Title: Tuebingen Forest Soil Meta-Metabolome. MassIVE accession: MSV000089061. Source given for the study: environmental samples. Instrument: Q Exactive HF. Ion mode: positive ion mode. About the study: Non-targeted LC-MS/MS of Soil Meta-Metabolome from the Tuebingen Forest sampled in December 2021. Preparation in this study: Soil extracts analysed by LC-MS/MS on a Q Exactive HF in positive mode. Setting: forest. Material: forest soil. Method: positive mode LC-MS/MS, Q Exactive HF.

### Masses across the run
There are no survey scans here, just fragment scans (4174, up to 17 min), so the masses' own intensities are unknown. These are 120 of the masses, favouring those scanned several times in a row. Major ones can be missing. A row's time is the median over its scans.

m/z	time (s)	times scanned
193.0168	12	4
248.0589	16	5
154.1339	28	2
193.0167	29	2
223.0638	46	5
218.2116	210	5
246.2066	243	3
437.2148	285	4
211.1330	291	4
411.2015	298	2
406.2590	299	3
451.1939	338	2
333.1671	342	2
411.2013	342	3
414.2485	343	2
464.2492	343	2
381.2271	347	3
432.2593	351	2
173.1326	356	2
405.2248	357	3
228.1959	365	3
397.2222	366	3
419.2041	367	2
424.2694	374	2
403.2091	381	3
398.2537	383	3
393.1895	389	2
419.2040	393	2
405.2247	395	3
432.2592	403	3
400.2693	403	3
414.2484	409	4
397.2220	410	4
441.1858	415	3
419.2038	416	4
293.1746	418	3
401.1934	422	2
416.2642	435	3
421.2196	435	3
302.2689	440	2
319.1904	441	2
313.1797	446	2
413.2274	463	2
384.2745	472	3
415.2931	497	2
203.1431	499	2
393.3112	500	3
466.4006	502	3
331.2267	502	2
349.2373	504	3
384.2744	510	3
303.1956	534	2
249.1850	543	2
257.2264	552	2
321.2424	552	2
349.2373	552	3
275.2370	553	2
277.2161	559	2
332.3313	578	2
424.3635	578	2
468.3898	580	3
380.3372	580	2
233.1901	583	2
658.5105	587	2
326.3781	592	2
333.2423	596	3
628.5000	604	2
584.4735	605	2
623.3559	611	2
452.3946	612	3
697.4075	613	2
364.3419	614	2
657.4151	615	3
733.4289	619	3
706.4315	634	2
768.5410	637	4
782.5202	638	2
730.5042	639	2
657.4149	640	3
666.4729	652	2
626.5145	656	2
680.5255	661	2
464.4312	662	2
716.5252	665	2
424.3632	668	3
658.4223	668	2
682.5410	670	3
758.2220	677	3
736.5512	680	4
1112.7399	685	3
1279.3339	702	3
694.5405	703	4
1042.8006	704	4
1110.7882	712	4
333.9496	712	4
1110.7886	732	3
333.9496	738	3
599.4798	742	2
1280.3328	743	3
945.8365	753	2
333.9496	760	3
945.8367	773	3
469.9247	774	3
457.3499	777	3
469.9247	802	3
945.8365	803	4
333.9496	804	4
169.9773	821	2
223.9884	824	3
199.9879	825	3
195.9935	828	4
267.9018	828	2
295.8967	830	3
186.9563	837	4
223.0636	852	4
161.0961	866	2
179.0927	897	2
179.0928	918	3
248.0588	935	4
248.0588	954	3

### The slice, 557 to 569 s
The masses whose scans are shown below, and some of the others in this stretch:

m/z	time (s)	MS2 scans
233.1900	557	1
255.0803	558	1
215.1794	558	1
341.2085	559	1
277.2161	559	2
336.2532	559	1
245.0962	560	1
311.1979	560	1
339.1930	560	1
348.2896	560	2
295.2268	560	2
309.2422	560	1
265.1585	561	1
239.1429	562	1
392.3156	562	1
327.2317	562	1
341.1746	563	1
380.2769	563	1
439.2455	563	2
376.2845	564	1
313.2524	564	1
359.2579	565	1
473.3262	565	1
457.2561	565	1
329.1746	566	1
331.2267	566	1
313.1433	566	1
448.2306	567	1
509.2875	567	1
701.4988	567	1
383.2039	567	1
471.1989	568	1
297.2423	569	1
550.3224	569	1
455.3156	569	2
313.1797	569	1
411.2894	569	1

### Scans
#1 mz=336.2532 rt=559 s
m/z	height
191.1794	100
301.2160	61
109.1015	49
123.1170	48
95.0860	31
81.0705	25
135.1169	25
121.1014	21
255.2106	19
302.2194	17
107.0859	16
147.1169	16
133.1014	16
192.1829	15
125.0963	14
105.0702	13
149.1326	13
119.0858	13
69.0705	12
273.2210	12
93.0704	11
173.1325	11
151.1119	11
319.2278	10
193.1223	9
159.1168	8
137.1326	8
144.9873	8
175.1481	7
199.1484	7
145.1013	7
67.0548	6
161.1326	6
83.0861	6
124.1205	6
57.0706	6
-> The ion is C20H34NO3+.
Fragment ions: 57.0706 C4H9+ | 67.0548 C5H7+ | 69.0705 C5H9+ | 81.0705 C6H9+ | 83.0861 C6H11+ | 93.0704 C7H9+ | 95.0860 C7H11+ | 105.0702 C8H9+ | 107.0859 C8H11+ | 109.1015 C8H13+ | 119.0858 C9H11+ | 123.1170 C9H15+ | 125.0963 C8H13O+ | 135.1169 C10H15+ | 137.1326 C10H17+ | 145.1013 C11H13+ | 147.1169 C11H15+ | 149.1326 C11H17+ | 151.1119 C10H15O+ | 159.1168 C12H15+ | 161.1326 C12H17+ | 173.1325 C13H17+ | 175.1481 C13H19+ | 191.1794 C14H23+ | 193.1223 C12H17O2+ | 255.2106 C19H27+ | 273.2210 C19H29O+ loss of CH5NO2 | 301.2160 C20H29O2+ loss of H2O + NH3 | 319.2278 C20H31O3+ loss of NH3

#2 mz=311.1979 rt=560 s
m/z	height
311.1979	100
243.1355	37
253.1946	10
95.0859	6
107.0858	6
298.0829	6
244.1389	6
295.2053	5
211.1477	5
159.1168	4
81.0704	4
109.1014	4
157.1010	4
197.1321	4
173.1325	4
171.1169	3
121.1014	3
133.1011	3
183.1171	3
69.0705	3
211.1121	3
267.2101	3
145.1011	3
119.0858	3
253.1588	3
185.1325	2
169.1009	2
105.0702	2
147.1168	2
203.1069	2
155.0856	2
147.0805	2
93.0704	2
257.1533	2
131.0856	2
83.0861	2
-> The ion is C19H28NaO2+. Another ion of the same compound would help confirm this.
Fragment ions: 69.0705 C5H9+ | 81.0704 C6H9+ | 83.0861 C6H11+ | 93.0704 C7H9+ | 95.0859 C7H11+ | 105.0702 C8H9+ | 107.0858 C8H11+ | 109.1014 C8H13+ | 119.0858 C9H11+ | 131.0856 C10H11+ | 145.1011 C11H13+ | 147.0805 C10H11O+ | 147.1168 C11H15+ | 155.0856 C12H11+ | 157.1010 C12H13+ | 159.1168 C12H15+ | 169.1009 C13H13+ | 171.1169 C13H15+ | 173.1325 C13H17+ | 183.1171 C14H15+ | 185.1325 C14H17+ | 197.1321 C15H17+ | 203.1069 C13H15O2+ | 211.1477 C16H19+ | 243.1355 C14H20NaO2+ loss of C5H8 | 253.1946 C19H25+ | 311.1979 precursor

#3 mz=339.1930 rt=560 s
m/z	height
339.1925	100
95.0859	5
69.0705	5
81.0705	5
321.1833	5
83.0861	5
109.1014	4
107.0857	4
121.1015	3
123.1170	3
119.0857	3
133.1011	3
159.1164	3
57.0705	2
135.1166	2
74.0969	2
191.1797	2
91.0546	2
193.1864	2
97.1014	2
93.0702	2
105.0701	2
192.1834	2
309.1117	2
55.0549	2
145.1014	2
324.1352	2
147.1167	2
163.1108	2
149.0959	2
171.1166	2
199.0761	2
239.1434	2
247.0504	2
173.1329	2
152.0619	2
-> Ion C20H28NaO3+, likely [M+Na]+ of C20H28O3; structure open.
Fragment ions: 55.0549 C4H7+ | 57.0705 C4H9+ | 69.0705 C5H9+ | 81.0705 C6H9+ | 83.0861 C6H11+ | 91.0546 C7H7+ | 93.0702 C7H9+ | 95.0859 C7H11+ | 97.1014 C7H13+ | 105.0701 C8H9+ | 107.0857 C8H11+ | 109.1014 C8H13+ | 119.0857 C9H11+ | 123.1170 C9H15+ | 135.1166 C10H15+ | 145.1014 C11H13+ | 147.1167 C11H15+ | 149.0959 C10H13O+ | 152.0619 C12H8+• | 159.1164 C12H15+ | 171.1166 C13H15+ | 173.1329 C13H17+ | 191.1797 C14H23+ | 199.0761 C13H11O2+ | 239.1434 C17H19O+ | 321.1833 C20H26NaO2+ loss of H2O | 339.1925 precursor

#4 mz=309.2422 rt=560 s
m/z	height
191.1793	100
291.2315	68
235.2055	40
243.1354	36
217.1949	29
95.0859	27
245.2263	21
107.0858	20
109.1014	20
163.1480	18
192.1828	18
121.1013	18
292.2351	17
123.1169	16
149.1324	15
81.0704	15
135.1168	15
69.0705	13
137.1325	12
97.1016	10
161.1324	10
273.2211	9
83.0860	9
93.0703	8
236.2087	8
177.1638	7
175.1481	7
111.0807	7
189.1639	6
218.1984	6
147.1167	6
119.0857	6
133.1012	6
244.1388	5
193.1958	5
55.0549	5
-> The ion is C19H33O3+.
Fragment ions: 55.0549 C4H7+ | 69.0705 C5H9+ | 81.0704 C6H9+ | 83.0860 C6H11+ | 93.0703 C7H9+ | 95.0859 C7H11+ | 97.1016 C7H13+ | 107.0858 C8H11+ | 109.1014 C8H13+ | 111.0807 C7H11O+ | 119.0857 C9H11+ | 123.1169 C9H15+ | 135.1168 C10H15+ | 137.1325 C10H17+ | 147.1167 C11H15+ | 149.1324 C11H17+ | 161.1324 C12H17+ | 163.1480 C12H19+ | 175.1481 C13H19+ | 177.1638 C13H21+ | 189.1639 C14H21+ | 191.1793 C14H23+ | 193.1958 C14H25+ | 217.1949 C16H25+ loss of C3H8O3 | 235.2055 C16H27O+ loss of C3H6O2 | 245.2263 C18H29+ loss of CH2O2 + H2O | 273.2211 C19H29O+ loss of 2 H2O | 291.2315 C19H31O2+ loss of H2O

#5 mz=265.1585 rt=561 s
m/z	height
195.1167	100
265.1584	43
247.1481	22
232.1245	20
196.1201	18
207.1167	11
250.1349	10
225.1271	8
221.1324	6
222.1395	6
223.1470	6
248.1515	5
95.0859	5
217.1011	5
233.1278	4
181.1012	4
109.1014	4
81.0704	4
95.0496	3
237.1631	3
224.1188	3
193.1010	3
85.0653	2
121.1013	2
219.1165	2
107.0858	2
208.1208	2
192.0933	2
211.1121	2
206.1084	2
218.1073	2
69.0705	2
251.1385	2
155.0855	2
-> The ion is C19H21O+.
Fragment ions: 95.0859 C7H11+ | 195.1167 C15H15+ loss of C4H6O | 207.1167 C16H15+ loss of C3H6O | 217.1011 C17H13+ | 221.1324 C17H17+ loss of C2H4O | 225.1271 C16H17O+ loss of C3H4 | 232.1245 C18H16+• | 247.1481 C19H19+ loss of H2O | 265.1584 precursor

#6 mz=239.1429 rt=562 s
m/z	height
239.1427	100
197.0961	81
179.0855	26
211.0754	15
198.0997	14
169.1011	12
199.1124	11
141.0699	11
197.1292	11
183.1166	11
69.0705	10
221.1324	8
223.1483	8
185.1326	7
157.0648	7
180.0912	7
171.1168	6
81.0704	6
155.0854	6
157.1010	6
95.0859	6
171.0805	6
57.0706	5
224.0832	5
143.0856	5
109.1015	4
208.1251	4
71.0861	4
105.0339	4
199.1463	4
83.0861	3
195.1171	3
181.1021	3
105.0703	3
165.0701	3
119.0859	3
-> Ion formula probably C17H19O+.
Fragment ions: 57.0706 C4H9+ | 69.0705 C5H9+ | 71.0861 C5H11+ | 81.0704 C6H9+ | 83.0861 C6H11+ | 95.0859 C7H11+ | 105.0339 C7H5O+ | 109.1015 C8H13+ | 141.0699 C11H9+ loss of C6H10O | 143.0856 C11H11+ loss of C6H8O | 155.0854 C12H11+ loss of C5H8O | 157.0648 C11H9O+ loss of C6H10 | 157.1010 C12H13+ loss of C5H6O | 169.1011 C13H13+ loss of C4H6O | 171.0805 C12H11O+ loss of C5H8 | 171.1168 C13H15+ loss of C4H4O | 179.0855 C14H11+ loss of C3H8O | 183.1166 C14H15+ loss of C3H4O | 185.1326 C14H17+ loss of C3H2O | 197.0961 C14H13O+ loss of C3H6 | 199.1124 C14H15O+ loss of C3H4 | 221.1324 C17H17+ loss of H2O | 239.1427 precursor

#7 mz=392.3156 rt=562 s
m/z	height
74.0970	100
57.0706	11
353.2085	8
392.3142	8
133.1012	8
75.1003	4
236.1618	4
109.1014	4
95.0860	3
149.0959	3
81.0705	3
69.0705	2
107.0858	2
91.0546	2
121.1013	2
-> The ion is C24H42NO3+.
Fragment ions: 57.0706 C4H9+ | 392.3142 precursor

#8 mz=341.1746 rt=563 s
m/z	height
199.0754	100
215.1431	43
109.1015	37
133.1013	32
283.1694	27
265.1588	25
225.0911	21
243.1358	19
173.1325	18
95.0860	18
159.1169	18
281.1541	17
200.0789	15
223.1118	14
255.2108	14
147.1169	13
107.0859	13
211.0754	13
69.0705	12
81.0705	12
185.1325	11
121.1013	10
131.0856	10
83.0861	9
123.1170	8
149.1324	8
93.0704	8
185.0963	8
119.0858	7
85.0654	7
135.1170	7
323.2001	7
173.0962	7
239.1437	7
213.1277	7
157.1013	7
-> The ion is C21H25O4+.
Fragment ions: 69.0705 C5H9+ | 81.0705 C6H9+ | 83.0861 C6H11+ | 85.0654 C5H9O+ | 93.0704 C7H9+ | 95.0860 C7H11+ | 107.0859 C8H11+ | 109.1015 C8H13+ | 119.0858 C9H11+ | 123.1170 C9H15+ | 131.0856 C10H11+ | 135.1170 C10H15+ | 147.1169 C11H15+ | 149.1324 C11H17+ | 157.1013 C12H13+ | 159.1169 C12H15+ | 173.0962 C12H13O+ | 173.1325 C13H17+ | 185.0963 C13H13O+ | 185.1325 C14H17+ | 199.0754 C13H11O2+ | 211.0754 C14H11O2+ | 213.1277 C15H17O+ | 215.1431 C15H19O+ | 223.1118 C16H15O+ | 225.0911 C15H13O2+ | 239.1437 C17H19O+ | 265.1588 C19H21O+ loss of C2H4O3 | 281.1541 C19H21O2+ loss of C2H4O2 | 283.1694 C19H23O2+ loss of C2H2O2

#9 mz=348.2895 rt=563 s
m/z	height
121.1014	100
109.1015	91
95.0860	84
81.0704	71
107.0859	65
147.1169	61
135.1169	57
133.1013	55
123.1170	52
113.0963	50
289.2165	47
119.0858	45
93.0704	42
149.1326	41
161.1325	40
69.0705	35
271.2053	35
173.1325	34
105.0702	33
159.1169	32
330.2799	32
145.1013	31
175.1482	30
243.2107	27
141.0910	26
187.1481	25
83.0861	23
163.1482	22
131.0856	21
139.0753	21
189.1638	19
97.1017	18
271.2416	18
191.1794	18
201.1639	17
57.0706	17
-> The ion is C22H38NO2+.
Fragment ions: 57.0706 C4H9+ | 69.0705 C5H9+ | 81.0704 C6H9+ | 83.0861 C6H11+ | 93.0704 C7H9+ | 95.0860 C7H11+ | 97.1017 C7H13+ | 105.0702 C8H9+ | 107.0859 C8H11+ | 109.1015 C8H13+ | 113.0963 C7H13O+ | 119.0858 C9H11+ | 123.1170 C9H15+ | 131.0856 C10H11+ | 135.1169 C10H15+ | 139.0753 C8H11O2+ | 141.0910 C8H13O2+ | 145.1013 C11H13+ | 147.1169 C11H15+ | 149.1326 C11H17+ | 159.1169 C12H15+ | 161.1325 C12H17+ | 163.1482 C12H19+ | 173.1325 C13H17+ | 175.1482 C13H19+ | 187.1481 C14H19+ | 189.1638 C14H21+ | 191.1794 C14H23+ | 201.1639 C15H21+ | 243.2107 C18H27+ | 271.2053 C19H27O+ | 271.2416 C20H31+ loss of C2H7NO2 | 289.2165 C19H29O2+ loss of C3H9N | 330.2799 C22H36NO+ loss of H2O

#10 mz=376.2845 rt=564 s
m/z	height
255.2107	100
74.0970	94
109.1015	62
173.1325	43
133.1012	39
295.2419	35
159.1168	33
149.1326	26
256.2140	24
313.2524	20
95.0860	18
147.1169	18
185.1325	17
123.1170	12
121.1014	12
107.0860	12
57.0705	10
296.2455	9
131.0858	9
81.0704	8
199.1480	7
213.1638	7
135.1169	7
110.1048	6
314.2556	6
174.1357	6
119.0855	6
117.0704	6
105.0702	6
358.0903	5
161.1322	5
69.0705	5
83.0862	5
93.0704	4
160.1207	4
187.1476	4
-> The ion is C23H38NO3+.
Fragment ions: 57.0705 C4H9+ | 69.0705 C5H9+ | 81.0704 C6H9+ | 83.0862 C6H11+ | 93.0704 C7H9+ | 95.0860 C7H11+ | 105.0702 C8H9+ | 107.0860 C8H11+ | 109.1015 C8H13+ | 117.0704 C9H9+ | 119.0855 C9H11+ | 123.1170 C9H15+ | 131.0858 C10H11+ | 135.1169 C10H15+ | 147.1169 C11H15+ | 149.1326 C11H17+ | 159.1168 C12H15+ | 161.1322 C12H17+ | 173.1325 C13H17+ | 185.1325 C14H17+ | 187.1476 C14H19+ | 199.1480 C15H19+ | 213.1638 C16H21+ | 255.2107 C19H27+ | 295.2419 C22H31+ | 313.2524 C22H33O+ loss of CH5NO2

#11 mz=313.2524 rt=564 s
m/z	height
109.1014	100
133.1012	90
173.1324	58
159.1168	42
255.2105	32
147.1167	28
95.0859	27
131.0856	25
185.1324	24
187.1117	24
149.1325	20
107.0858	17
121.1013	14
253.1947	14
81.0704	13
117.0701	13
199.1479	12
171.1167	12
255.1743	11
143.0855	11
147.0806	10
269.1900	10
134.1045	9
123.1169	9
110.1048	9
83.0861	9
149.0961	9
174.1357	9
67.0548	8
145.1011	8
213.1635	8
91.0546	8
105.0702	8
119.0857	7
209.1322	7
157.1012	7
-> The ion is C22H33O+.
Fragment ions: 67.0548 C5H7+ | 81.0704 C6H9+ | 83.0861 C6H11+ | 91.0546 C7H7+ | 95.0859 C7H11+ | 105.0702 C8H9+ | 107.0858 C8H11+ | 109.1014 C8H13+ | 117.0701 C9H9+ | 119.0857 C9H11+ | 123.1169 C9H15+ | 131.0856 C10H11+ | 143.0855 C11H11+ | 145.1011 C11H13+ | 147.0806 C10H11O+ | 147.1167 C11H15+ | 149.0961 C10H13O+ | 149.1325 C11H17+ | 157.1012 C12H13+ | 159.1168 C12H15+ | 171.1167 C13H15+ | 173.1324 C13H17+ | 185.1324 C14H17+ | 187.1117 C13H15O+ | 199.1479 C15H19+ | 213.1635 C16H21+ | 253.1947 C19H25+ loss of C3H8O | 255.1743 C18H23O+ loss of C4H10 | 255.2105 C19H27+ loss of C3H6O | 269.1900 C19H25O+ loss of C3H8

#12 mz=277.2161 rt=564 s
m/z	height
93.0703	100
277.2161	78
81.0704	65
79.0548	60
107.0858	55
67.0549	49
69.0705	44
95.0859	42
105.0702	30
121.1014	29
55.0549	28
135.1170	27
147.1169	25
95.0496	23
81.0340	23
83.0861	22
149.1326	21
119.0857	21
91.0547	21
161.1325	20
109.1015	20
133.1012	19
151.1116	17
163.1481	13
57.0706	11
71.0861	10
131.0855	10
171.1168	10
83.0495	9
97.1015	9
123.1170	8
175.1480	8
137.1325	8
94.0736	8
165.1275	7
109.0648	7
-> The ion is C18H29O2+.
Fragment ions: 55.0549 C4H7+ | 57.0706 C4H9+ | 67.0549 C5H7+ | 69.0705 C5H9+ | 71.0861 C5H11+ | 79.0548 C6H7+ | 81.0340 C5H5O+ | 81.0704 C6H9+ | 83.0495 C5H7O+ | 83.0861 C6H11+ | 91.0547 C7H7+ | 93.0703 C7H9+ | 95.0496 C6H7O+ | 95.0859 C7H11+ | 97.1015 C7H13+ | 105.0702 C8H9+ | 107.0858 C8H11+ | 109.0648 C7H9O+ | 109.1015 C8H13+ | 119.0857 C9H11+ | 123.1170 C9H15+ | 131.0855 C10H11+ | 135.1170 C10H15+ | 137.1325 C10H17+ | 147.1169 C11H15+ | 149.1326 C11H17+ | 151.1116 C10H15O+ | 161.1325 C12H17+ | 163.1481 C12H19+ | 165.1275 C11H17O+ | 175.1480 C13H19+ | 277.2161 precursor

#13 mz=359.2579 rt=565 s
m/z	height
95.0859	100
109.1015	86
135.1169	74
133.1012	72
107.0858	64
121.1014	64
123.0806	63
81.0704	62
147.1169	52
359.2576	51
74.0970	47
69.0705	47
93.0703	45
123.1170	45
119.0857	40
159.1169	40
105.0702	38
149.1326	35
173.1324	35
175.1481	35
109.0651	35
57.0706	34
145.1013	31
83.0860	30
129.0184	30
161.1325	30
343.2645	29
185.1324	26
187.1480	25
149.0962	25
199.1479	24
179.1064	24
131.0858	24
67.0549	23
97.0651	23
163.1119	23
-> The ion is C23H35O3+.
Fragment ions: 57.0706 C4H9+ | 67.0549 C5H7+ | 69.0705 C5H9+ | 81.0704 C6H9+ | 83.0860 C6H11+ | 93.0703 C7H9+ | 95.0859 C7H11+ | 97.0651 C6H9O+ | 105.0702 C8H9+ | 107.0858 C8H11+ | 109.0651 C7H9O+ | 109.1015 C8H13+ | 119.0857 C9H11+ | 123.0806 C8H11O+ | 123.1170 C9H15+ | 131.0858 C10H11+ | 135.1169 C10H15+ | 145.1013 C11H13+ | 147.1169 C11H15+ | 149.0962 C10H13O+ | 149.1326 C11H17+ | 159.1169 C12H15+ | 161.1325 C12H17+ | 163.1119 C11H15O+ | 173.1324 C13H17+ | 175.1481 C13H19+ | 179.1064 C11H15O2+ | 185.1324 C14H17+ | 187.1480 C14H19+ | 199.1479 C15H19+ | 359.2576 precursor

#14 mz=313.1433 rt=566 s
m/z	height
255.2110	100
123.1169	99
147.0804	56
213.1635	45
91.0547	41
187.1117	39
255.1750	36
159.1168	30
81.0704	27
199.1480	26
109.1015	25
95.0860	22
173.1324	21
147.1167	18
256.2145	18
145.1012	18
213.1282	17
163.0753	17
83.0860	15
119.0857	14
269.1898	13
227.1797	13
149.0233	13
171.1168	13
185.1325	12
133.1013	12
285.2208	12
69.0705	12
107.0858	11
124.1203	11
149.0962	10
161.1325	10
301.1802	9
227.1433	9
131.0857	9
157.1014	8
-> Ion formula probably C19H21O4+.
Fragment ions: 69.0705 C5H9+ | 81.0704 C6H9+ | 83.0860 C6H11+ | 91.0547 C7H7+ | 95.0860 C7H11+ | 107.0858 C8H11+ | 109.1015 C8H13+ | 119.0857 C9H11+ | 123.1169 C9H15+ | 131.0857 C10H11+ | 145.1012 C11H13+ | 147.0804 C10H11O+ | 147.1167 C11H15+ | 149.0233 C8H5O3+ | 149.0962 C10H13O+ | 157.1014 C12H13+ | 159.1168 C12H15+ | 161.1325 C12H17+ | 163.0753 C10H11O2+ | 171.1168 C13H15+ | 173.1324 C13H17+ | 185.1325 C14H17+ | 187.1117 C13H15O+ | 199.1480 C15H19+ | 213.1282 C15H17O+ | 213.1635 C16H21+ loss of C3O4 | 227.1433 C16H19O+ loss of C3H2O3

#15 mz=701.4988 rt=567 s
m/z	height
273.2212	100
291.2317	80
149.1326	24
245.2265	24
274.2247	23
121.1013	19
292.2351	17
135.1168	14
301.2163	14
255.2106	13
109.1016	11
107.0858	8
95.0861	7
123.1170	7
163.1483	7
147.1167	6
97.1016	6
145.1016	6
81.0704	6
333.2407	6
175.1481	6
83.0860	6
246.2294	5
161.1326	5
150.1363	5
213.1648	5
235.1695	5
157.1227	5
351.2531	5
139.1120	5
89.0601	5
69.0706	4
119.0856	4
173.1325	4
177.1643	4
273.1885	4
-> The ion is C42H69O8+.
Candidates for C21H34O4 [2M+H]+, with the chance of each: C=C1CCC2C(C)(C(=O)OC)CCCC2(C)C1CCC(C)CC(=O)O (14%) | something else (86%)
Fragment ions: 69.0706 C5H9+ | 81.0704 C6H9+ | 83.0860 C6H11+ | 95.0861 C7H11+ | 97.1016 C7H13+ | 107.0858 C8H11+ | 109.1016 C8H13+ | 119.0856 C9H11+ | 123.1170 C9H15+ | 135.1168 C10H15+ | 139.1120 C9H15O+ | 145.1016 C11H13+ | 147.1167 C11H15+ | 149.1326 C11H17+ | 157.1227 C9H17O2+ | 161.1326 C12H17+ | 163.1483 C12H19+ | 173.1325 C13H17+ | 175.1481 C13H19+ | 177.1643 C13H21+ | 213.1648 C16H21+ | 235.1695 C15H23O2+ | 245.2265 C18H29+ | 255.2106 C19H27+ | 273.2212 C19H29O+ | 291.2317 C19H31O2+ | 301.2163 C20H29O2+ | 351.2531 C21H35O4+

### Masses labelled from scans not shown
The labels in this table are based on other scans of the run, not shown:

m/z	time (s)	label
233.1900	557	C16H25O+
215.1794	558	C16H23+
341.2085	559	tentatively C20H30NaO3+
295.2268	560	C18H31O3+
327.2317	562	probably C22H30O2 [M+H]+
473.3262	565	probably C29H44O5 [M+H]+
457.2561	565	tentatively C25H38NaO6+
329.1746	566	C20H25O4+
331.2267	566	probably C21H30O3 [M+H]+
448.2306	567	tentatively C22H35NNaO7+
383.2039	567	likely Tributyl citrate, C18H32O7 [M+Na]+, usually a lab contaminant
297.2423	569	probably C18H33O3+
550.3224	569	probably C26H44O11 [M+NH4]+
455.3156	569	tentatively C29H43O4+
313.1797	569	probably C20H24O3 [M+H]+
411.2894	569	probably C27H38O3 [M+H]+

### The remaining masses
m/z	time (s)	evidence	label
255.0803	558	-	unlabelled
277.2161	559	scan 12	C18H29O2+
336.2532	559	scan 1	C20H34NO3+
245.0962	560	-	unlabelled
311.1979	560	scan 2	probably C19H28NaO2+
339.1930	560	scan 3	probably C20H28O3 [M+Na]+
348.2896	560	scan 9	C22H38NO2+
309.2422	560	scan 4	C19H33O3+
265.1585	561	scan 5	C19H21O+
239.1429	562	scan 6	tentatively C17H19O+
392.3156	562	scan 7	C24H42NO3+
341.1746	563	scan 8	C21H25O4+
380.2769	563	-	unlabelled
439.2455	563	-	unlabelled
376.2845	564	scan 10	C23H38NO3+
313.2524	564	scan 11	C22H33O+
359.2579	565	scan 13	C23H35O3+
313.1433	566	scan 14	tentatively C19H21O4+
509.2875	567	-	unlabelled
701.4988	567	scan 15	C42H69O8+
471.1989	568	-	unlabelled